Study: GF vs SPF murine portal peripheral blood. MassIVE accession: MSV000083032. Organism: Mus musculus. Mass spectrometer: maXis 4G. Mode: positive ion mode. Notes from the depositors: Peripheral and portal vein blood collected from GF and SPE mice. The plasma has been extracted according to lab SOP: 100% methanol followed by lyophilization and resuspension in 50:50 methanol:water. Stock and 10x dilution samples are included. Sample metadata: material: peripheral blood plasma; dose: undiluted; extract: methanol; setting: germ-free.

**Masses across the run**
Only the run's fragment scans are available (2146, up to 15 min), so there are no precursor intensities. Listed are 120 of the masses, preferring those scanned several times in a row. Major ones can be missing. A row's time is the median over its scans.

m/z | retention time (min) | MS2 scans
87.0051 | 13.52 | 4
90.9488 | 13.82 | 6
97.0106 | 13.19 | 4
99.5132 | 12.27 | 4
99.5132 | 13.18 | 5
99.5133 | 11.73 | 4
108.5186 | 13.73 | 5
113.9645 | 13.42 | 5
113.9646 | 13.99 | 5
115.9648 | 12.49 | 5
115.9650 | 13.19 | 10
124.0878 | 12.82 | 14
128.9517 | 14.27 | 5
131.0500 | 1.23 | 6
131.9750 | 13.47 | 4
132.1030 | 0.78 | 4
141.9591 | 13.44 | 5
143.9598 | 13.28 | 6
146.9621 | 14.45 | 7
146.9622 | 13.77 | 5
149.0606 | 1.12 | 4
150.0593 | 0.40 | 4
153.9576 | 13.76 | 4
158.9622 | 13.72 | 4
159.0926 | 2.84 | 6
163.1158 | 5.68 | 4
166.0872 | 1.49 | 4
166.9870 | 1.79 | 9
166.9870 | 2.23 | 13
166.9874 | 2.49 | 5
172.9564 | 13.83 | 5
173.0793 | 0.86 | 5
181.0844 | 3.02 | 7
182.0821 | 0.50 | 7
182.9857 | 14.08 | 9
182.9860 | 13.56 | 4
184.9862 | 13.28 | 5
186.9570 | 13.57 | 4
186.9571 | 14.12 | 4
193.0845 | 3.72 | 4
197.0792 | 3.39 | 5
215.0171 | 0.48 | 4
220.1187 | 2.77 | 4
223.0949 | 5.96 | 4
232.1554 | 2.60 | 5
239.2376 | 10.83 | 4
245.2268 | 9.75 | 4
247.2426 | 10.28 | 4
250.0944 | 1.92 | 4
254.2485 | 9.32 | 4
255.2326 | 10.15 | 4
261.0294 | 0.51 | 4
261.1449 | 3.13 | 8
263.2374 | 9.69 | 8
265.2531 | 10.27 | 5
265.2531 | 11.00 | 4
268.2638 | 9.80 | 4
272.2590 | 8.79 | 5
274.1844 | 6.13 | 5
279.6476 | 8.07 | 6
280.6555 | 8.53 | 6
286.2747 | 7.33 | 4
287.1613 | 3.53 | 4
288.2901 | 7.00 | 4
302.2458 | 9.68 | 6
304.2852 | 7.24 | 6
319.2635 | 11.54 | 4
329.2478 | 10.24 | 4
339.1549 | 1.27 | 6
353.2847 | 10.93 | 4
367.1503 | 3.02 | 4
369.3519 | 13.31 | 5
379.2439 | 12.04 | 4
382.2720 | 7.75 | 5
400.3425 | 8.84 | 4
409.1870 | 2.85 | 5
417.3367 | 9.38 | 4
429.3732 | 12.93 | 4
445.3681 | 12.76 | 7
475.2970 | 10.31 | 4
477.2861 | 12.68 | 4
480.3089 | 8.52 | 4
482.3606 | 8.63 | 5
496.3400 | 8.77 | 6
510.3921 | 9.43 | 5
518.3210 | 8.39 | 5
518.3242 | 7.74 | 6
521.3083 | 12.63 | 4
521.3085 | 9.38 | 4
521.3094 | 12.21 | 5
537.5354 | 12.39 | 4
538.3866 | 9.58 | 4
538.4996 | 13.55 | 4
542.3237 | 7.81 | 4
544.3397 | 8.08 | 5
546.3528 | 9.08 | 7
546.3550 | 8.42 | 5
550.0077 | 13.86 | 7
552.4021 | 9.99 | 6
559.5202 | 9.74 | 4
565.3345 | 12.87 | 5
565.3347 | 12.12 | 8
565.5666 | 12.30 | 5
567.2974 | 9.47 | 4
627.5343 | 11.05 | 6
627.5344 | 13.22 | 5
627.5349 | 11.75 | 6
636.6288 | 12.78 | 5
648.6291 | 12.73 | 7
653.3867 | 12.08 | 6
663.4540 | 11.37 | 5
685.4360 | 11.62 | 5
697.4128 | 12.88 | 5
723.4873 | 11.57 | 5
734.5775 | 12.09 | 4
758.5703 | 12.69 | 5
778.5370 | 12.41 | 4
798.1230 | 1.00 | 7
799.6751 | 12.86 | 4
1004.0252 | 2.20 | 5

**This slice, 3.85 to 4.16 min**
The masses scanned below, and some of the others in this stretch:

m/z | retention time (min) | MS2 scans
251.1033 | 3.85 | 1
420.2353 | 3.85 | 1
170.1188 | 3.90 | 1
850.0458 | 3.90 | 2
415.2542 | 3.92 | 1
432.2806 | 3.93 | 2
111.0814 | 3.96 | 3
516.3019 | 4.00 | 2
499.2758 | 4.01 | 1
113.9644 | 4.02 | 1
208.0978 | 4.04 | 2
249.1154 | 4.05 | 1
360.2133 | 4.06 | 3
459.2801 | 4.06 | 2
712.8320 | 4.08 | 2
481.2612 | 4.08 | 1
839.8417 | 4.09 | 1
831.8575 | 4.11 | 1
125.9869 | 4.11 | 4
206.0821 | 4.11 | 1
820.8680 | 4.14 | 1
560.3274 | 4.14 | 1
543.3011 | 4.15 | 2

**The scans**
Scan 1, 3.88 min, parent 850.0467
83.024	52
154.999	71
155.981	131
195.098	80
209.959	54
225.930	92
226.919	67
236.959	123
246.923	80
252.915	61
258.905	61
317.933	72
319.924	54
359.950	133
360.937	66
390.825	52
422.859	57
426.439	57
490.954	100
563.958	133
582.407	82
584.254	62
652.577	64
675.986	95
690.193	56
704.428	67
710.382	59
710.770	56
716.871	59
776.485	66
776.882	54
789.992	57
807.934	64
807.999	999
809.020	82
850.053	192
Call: Losses from the precursor: C3H6 to 807.999. By mass alone: 83.024 C3H3N2O+. No formula scored well. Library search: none.

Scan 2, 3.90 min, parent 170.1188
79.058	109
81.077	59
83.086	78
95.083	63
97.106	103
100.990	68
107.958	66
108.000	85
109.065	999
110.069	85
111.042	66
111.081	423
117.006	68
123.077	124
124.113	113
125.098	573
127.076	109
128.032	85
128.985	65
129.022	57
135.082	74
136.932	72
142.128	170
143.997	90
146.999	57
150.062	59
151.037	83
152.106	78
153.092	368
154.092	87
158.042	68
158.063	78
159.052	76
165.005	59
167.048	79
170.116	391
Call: Composition C9H16NO2+; not identified further.
Fragment ions:
- 83.086 = C6H11+
- 109.065 = C7H9O+
- 111.081 = C7H11O+
- 124.113 = C8H14N+
- 125.098 = C8H13O+
- 127.076 = C7H11O2+
- 135.082 = C9H11O+
- 153.092 = C9H13O2+

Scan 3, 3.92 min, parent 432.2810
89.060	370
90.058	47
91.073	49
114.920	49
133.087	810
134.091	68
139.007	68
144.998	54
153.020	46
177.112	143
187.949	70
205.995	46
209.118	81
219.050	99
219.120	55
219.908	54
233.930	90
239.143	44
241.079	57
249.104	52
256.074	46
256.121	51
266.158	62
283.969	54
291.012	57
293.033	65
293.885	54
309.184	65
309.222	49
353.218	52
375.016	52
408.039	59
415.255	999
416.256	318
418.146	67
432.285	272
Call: Tentative composition C18H42NO10+. Another ion of the same compound would help confirm this.
Fragment ions:
- 89.060 = C4H9O2+
- 133.087 = C6H13O3+
- 153.020 = C7H5O4+
- 177.112 = C8H17O4+
- 209.118 = C12H17O3+
- 219.050 = C8H11O7+
- 353.218 = C16H33O8+
- 415.255 = C18H39O10+
- 432.285 = C18H42NO10+ precursor

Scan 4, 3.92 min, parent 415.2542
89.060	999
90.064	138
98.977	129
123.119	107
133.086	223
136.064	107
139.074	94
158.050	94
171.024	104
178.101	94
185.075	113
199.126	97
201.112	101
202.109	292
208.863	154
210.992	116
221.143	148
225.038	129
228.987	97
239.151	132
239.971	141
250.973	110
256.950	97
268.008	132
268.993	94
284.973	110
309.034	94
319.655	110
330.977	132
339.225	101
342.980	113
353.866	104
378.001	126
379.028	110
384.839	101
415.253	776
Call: [M+H]+ of C18H38O10; best candidate, uncertain: Nonaethylene glycol, OCCOCCOCCOCCOCCOCCOCCOCCOCCO.

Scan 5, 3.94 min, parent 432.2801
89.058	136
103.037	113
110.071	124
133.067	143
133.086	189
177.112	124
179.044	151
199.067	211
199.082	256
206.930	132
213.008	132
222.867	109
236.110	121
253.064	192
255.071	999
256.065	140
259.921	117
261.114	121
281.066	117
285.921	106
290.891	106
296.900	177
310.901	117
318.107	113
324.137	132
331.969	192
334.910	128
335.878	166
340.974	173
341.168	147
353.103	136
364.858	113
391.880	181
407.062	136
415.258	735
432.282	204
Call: Elutes with scan 4, and the two masses fit one molecule, C18H38O10, as [M+H]+ there and [M+NH4]+ here. That would make the ion C18H42NO10+.

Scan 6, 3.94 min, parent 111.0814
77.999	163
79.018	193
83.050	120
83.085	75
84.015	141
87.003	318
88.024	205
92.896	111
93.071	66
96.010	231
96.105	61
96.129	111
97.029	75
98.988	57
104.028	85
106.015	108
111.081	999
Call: Tentative composition C7H11O+. Possibly formed in the source. Some main peaks are unassigned, so the spectrum may be mixed.

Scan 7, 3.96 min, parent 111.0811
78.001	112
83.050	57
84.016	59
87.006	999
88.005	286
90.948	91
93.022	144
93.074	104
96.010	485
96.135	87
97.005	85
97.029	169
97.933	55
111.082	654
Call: Tentative composition C7H11O+. Possibly formed in the source. Some main peaks are unassigned, so the spectrum may be mixed.

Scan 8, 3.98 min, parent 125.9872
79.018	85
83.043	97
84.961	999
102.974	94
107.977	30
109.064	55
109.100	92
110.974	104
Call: Likely inorganic or metal-containing ion.

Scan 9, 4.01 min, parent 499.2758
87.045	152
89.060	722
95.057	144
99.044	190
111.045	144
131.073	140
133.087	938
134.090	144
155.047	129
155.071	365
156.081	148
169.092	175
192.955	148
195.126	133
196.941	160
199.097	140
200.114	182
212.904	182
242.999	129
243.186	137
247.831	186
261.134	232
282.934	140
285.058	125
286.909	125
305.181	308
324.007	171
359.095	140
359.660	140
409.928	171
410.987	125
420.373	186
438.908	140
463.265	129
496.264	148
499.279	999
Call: Tentative composition C22H43O12+. A better scan would help confirm this.

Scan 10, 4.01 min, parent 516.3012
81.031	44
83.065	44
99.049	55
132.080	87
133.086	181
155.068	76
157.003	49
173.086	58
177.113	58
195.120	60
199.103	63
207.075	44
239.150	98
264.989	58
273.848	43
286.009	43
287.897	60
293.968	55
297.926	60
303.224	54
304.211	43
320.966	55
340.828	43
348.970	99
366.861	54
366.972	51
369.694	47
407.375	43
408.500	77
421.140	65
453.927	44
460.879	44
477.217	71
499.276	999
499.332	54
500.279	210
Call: Likely formula C22H42O12 ([M+NH4]+, ion C22H46NO12+). A better scan would help confirm this.
Fragment ions:
- 133.086 = C6H13O3+
- 177.113 = C8H17O4+
- 195.120 = C15H15+
- 239.150 = C10H23O6+
- 304.211 = C15H30NO5+
- 499.276 = C22H43O12+
Structure candidates for C22H42O12 [M+NH4]+, most likely first:
- 33% OCCOCCOCCOCCOC1COC2C(OCCOCCOCCOCCO)COC12
- 5% O=C(CCCCC(=O)OCCOCCOCCOCCO)OCCOCCOCCOCCO
- 62% something else

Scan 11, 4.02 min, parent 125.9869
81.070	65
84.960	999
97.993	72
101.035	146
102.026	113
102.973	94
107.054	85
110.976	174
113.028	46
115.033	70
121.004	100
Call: Likely inorganic or metal-containing ion.

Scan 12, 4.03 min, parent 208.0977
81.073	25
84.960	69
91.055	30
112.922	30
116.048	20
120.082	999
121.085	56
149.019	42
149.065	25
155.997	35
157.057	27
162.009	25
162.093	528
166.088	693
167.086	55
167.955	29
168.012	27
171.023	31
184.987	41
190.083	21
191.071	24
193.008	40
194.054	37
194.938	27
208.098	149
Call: N-acetylphenylalanine, C11H13NO3, [M+H]+, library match (level 2). SMILES CC(=O)NC(Cc1ccccc1)C(=O)O.
Fragment ions:
- 120.082 = C8H10N+ phenylalanine immonium
- 162.093 = C10H12NO+
- 166.088 = C9H12NO2+
- 208.098 = C11H14NO3+ precursor

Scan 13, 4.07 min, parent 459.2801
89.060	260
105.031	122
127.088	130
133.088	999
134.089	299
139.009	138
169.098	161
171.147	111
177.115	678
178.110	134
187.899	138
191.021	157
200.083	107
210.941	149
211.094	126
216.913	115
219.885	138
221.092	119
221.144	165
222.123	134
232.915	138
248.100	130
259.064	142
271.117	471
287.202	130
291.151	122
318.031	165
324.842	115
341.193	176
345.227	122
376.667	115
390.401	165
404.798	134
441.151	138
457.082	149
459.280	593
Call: Composition C20H43O11+; not identified further. A better scan would help confirm this. Some main peaks are unassigned, so the spectrum may be mixed.

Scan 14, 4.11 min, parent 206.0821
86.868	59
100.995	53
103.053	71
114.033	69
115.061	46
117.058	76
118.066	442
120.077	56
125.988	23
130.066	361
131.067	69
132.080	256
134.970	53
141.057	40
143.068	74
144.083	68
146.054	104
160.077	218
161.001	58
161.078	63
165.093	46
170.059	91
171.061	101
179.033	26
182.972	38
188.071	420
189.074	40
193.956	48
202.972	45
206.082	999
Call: Tentative: Indolelactic acid (C11H11NO3, [M+H]+), c12ccccc1c(CC(O)C(=O)O)c[nH]2, or a close isomer.
Fragment ions:
- 118.066 = C8H8N+
- 130.066 = C9H8N+
- 132.080 = C9H10N+
- 160.077 = C10H10NO+
- 188.071 = C11H10NO2+
- 206.082 = C11H12NO3+ precursor

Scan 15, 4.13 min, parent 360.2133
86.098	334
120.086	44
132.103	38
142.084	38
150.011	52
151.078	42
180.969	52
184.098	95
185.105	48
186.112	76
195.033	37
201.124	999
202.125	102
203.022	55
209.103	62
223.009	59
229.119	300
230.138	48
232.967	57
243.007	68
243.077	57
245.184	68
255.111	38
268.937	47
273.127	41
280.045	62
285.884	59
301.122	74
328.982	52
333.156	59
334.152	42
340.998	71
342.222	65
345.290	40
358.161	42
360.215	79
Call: Tentative composition C16H30N3O6+. A better scan would help confirm this.
Fragment ions:
- 86.098 = C5H12N+
- 184.098 = C9H14NO3+
- 186.112 = C9H16NO3+
- 201.124 = C9H17N2O3+
- 209.103 = C8H17O6+
- 229.119 = C10H17N2O4+
- 230.138 = C11H20NO4+
- 360.215 = C16H30N3O6+ precursor
Structure candidates for C16H29N3O6 [M+H]+, most likely first:
- 11% Leu-Asp-Leu, CC(C)CC(N)C(=O)NC(CC(=O)O)C(=O)NC(CC(C)C)C(=O)O
- 7% Leu-Asp-Ile, CCC(C)C(NC(=O)C(CC(=O)O)NC(=O)C(N)CC(C)C)C(=O)O
- 3% Asp-Ile-Ile, CCC(C)C(NC(=O)C(NC(=O)C(N)CC(=O)O)C(C)CC)C(=O)O
- 3% Ile-Asp-Ile, CCC(C)C(N)C(=O)NC(CC(=O)O)C(=O)NC(C(=O)O)C(C)CC
- 76% something else

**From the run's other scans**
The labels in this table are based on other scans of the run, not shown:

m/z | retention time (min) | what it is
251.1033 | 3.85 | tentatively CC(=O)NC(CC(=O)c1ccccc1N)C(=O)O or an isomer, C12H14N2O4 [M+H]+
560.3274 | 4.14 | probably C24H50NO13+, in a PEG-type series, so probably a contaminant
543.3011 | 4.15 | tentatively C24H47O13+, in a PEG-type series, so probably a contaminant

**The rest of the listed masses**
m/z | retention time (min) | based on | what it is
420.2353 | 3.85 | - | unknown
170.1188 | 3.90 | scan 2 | C9H16NO2+
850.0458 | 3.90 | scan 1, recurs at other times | unknown (perhaps background, or a peak's tail)
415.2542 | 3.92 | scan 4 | tentatively Nonaethylene glycol, C18H38O10 [M+H]+, usually a lab contaminant
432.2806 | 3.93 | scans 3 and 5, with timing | probably [M+NH4]+ of the molecule that gives 415.2542 (tentatively Nonaethylene glycol), usually a lab contaminant
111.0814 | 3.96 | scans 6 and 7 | tentatively C7H11O+ (the spectrum may be mixed)
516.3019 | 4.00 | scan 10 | probably C22H42O12 [M+NH4]+, in a PEG-type series, so probably a contaminant
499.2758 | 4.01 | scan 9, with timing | probably [M+H]+ of the molecule that gives 516.3019 (C22H42O12), in a PEG-type series, so probably a contaminant
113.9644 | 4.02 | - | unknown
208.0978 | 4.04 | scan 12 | putatively N-acetylphenylalanine, C11H13NO3 [M+H]+
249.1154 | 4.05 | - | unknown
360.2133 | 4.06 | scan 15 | tentatively C16H30N3O6+
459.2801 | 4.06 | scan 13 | probably C20H43O11+ (the spectrum may be mixed), in a PEG-type series, so probably a contaminant
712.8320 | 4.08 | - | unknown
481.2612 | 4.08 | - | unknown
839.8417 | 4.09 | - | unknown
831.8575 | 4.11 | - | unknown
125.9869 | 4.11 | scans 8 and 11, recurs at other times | probably an inorganic or metal-containing ion (perhaps background, or a peak's tail)
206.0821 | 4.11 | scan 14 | tentatively Indolelactic acid or an isomer, C11H11NO3 [M+H]+
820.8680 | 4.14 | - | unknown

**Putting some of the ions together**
- At 3.92 min, 2 masses probably come from one molecule, tentatively Nonaethylene glycol (C18H38O10), usually a lab contaminant: 415.2542 [M+H]+ and 432.2806 [M+NH4]+.
- At 4.00 min, 2 masses probably come from one molecule, C22H42O12, in a PEG-type series, so probably a contaminant: 516.3019 [M+NH4]+ and 499.2758 [M+H]+.